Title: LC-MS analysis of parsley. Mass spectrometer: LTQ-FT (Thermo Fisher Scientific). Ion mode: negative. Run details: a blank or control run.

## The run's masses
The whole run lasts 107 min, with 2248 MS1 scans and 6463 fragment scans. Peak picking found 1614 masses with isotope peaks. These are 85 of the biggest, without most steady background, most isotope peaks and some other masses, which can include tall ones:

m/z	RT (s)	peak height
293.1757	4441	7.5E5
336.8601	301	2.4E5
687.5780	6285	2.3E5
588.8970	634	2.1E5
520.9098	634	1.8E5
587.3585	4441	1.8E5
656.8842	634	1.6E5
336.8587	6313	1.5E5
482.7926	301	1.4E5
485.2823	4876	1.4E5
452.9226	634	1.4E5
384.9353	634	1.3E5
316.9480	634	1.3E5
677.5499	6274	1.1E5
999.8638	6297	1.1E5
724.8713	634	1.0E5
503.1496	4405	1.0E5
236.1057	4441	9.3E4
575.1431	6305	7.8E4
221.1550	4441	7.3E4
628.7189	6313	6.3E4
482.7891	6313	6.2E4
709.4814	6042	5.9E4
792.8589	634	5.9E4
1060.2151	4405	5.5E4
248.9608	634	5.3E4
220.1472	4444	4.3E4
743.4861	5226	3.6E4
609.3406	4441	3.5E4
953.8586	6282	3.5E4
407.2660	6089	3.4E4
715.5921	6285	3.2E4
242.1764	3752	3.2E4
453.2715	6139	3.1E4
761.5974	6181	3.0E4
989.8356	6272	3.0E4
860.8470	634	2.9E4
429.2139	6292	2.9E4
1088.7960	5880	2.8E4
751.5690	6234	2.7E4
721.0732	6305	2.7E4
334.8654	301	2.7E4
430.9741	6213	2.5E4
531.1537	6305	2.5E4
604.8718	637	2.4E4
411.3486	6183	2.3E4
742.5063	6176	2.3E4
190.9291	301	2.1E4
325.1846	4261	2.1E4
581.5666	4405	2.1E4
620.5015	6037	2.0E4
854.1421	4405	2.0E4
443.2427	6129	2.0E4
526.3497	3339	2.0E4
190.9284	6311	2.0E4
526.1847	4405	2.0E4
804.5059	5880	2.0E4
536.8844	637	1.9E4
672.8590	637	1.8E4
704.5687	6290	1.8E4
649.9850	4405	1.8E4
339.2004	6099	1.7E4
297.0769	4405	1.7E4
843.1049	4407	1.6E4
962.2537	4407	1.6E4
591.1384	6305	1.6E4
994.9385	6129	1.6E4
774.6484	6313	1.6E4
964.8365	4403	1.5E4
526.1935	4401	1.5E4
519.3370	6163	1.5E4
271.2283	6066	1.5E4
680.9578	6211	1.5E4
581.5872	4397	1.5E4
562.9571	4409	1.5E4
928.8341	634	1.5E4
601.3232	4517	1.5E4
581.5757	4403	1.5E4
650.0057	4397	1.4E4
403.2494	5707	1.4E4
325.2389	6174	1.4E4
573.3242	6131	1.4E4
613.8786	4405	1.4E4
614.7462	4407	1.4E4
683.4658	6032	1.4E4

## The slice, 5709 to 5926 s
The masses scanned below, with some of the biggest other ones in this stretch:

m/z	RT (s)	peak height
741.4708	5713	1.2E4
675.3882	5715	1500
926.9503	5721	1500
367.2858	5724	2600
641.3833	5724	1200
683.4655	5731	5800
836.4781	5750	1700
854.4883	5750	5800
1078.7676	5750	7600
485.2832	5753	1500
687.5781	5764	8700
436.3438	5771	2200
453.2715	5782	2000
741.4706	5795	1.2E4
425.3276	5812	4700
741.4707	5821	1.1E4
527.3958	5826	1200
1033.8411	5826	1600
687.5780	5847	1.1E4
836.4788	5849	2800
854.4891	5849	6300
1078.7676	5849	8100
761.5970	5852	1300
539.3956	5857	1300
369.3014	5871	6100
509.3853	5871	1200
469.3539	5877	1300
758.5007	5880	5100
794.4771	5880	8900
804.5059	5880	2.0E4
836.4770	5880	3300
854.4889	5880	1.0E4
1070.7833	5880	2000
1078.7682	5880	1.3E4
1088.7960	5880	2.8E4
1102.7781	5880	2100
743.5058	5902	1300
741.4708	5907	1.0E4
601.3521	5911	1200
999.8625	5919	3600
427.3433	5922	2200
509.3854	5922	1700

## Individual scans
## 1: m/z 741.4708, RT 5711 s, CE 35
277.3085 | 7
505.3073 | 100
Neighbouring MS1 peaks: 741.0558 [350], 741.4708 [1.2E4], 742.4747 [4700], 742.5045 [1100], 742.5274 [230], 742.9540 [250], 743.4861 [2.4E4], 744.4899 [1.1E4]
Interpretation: A weak lead: PA 36:4, C39H69O8P, [M+HCOO]-. (p = 0.50).
Peaks: 505.3073: C29H46O5P-

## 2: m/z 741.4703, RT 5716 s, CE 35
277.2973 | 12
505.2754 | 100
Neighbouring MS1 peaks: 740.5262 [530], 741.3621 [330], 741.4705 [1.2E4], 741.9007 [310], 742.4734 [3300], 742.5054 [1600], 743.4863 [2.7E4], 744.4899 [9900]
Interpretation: Unknown.

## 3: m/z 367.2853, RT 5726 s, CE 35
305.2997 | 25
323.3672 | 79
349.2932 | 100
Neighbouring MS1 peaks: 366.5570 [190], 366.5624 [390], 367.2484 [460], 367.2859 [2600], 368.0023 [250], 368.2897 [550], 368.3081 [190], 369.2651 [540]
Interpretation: Tentative composition C22H39O4-. Some main peaks are unassigned, so the spectrum may be mixed.

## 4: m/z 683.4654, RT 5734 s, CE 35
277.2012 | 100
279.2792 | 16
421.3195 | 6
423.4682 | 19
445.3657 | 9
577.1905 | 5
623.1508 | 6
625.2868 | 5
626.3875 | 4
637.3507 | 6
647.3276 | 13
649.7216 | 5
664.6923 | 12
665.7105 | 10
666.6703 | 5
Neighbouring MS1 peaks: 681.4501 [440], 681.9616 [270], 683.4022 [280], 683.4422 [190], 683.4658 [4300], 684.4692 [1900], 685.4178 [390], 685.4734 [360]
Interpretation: Candidate ion formulas, none certain: C40H63N2O7-, score 0.15.

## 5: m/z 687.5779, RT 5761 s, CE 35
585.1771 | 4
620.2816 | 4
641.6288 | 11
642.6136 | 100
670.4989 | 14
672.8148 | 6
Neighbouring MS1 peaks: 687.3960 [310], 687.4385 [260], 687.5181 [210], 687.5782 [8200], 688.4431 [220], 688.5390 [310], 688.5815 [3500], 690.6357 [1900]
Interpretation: Tentative composition C40H79O8-. Some main peaks are unassigned, so the spectrum may be mixed.

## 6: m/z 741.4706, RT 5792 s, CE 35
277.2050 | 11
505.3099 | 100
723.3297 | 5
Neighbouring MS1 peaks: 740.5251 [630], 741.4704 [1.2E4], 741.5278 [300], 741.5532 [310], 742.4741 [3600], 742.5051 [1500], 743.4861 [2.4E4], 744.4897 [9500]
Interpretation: No confident match or formula.

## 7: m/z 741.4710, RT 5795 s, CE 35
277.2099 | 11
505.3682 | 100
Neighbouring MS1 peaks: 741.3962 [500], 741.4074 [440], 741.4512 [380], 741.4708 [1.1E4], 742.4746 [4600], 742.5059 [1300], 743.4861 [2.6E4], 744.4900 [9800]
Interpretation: Tentative composition C40H70O10P-. (p = 0.65).
Peaks: 505.3682: C27H54O6P-

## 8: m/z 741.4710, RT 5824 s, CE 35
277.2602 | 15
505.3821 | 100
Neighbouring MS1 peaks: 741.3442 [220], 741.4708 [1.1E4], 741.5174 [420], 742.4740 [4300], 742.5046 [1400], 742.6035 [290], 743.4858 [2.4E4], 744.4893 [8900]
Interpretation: No confident match or formula.

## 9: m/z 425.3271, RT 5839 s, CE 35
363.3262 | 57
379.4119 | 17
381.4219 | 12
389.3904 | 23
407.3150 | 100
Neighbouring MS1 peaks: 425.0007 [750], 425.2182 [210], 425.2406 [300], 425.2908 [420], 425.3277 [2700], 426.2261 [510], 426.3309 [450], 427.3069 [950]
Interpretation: Tentative composition C25H45O5-. (p = 0.58).
Peaks: 407.3150: C25H43O4- loss of H2O; 363.3262: C24H43O2- loss of CH2O3

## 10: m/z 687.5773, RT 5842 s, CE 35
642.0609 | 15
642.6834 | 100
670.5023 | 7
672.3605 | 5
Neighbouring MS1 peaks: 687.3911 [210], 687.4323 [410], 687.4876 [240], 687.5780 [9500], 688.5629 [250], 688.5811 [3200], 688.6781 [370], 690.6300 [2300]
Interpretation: Tentative composition C40H79O8-. Some main peaks are unassigned, so the spectrum may be mixed.

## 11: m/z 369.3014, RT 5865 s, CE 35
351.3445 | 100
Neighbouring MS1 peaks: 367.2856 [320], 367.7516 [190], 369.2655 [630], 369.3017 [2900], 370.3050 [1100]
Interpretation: Tentative composition C22H41O4-. Some main peaks are unassigned, so the spectrum may be mixed.

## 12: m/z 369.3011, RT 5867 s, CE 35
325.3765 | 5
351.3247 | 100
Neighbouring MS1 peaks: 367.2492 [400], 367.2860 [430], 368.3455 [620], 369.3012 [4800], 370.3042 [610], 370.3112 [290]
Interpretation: The ion is C22H41O4-. A better scan would help confirm this. Some main peaks are unassigned, so the spectrum may be mixed.

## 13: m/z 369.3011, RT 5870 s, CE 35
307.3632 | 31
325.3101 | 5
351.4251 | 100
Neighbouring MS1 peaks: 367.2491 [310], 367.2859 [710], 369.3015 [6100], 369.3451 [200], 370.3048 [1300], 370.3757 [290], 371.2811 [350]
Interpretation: Tentative composition C22H41O4-. Some main peaks are unassigned, so the spectrum may be mixed.

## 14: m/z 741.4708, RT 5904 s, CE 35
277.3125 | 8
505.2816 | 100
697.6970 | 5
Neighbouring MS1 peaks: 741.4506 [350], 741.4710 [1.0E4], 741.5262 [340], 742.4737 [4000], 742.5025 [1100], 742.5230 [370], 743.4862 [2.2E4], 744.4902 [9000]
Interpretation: No annotation.

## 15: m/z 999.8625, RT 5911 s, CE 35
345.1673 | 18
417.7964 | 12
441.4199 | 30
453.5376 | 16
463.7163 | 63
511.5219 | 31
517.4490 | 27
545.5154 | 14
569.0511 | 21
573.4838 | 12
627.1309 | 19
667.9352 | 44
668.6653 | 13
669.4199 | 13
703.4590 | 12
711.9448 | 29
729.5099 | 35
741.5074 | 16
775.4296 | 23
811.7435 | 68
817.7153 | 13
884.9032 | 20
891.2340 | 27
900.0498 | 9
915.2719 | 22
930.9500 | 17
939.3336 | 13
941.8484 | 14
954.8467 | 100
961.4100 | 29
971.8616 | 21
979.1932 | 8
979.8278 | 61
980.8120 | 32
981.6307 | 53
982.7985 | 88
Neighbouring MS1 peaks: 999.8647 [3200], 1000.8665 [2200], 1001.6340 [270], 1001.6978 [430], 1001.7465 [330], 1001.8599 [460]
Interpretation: Tentative composition C63H115O8-. A better scan would help confirm this. Some main peaks are unassigned, so the spectrum may be mixed.

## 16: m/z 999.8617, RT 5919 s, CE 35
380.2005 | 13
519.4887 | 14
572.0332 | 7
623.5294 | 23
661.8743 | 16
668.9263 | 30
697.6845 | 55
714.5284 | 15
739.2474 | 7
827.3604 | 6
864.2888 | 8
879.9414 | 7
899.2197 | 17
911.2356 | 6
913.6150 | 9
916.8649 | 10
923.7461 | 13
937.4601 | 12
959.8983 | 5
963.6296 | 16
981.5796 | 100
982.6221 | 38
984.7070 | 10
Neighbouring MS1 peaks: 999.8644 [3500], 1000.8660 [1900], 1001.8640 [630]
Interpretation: Tentative composition C63H115O8-. A better scan would help confirm this. Some main peaks are unassigned, so the spectrum may be mixed.

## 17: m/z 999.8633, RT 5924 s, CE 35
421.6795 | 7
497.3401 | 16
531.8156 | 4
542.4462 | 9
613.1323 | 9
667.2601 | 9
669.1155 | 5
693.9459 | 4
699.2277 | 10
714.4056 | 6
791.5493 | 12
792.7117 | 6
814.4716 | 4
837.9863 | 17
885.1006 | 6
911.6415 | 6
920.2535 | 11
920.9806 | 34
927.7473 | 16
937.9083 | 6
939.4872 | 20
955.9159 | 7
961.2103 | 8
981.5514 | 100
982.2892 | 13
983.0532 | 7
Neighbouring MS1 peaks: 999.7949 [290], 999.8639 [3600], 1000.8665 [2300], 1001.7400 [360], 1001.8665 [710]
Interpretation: Tentative composition C63H115O8-. A better scan would help confirm this. Some main peaks are unassigned, so the spectrum may be mixed.

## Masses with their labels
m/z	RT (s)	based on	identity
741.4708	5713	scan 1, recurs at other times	tentatively PA 36:4, C39H69O8P [M+HCOO]- (perhaps background, or a peak's tail)
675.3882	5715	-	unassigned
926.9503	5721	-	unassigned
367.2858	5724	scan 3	tentatively C22H39O4- (the spectrum may be mixed)
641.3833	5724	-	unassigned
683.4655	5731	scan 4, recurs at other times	unassigned (perhaps background, or a peak's tail)
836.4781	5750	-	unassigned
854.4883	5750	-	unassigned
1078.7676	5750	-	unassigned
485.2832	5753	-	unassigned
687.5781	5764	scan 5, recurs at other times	tentatively C40H79O8- (the spectrum may be mixed) (perhaps background, or a peak's tail)
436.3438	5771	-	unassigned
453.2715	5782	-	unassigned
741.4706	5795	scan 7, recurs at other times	tentatively C40H70O10P- (perhaps background, or a peak's tail)
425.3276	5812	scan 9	tentatively C25H45O5-
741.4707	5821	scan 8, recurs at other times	unassigned (perhaps background, or a peak's tail)
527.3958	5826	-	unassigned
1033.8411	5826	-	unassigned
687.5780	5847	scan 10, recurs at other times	tentatively C40H79O8- (the spectrum may be mixed) (perhaps background, or a peak's tail)
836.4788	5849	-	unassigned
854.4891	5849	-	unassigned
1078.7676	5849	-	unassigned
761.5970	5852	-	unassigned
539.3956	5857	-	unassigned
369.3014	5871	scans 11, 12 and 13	tentatively C22H41O4- (the spectrum may be mixed)
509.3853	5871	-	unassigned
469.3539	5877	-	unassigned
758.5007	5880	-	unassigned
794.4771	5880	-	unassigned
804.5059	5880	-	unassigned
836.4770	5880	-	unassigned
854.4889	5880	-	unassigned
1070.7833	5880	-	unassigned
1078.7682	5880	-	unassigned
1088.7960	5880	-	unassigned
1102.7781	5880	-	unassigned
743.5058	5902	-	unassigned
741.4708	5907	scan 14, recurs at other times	unassigned (perhaps background, or a peak's tail)
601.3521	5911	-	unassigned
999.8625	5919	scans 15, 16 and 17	tentatively C63H115O8- (the spectrum may be mixed)
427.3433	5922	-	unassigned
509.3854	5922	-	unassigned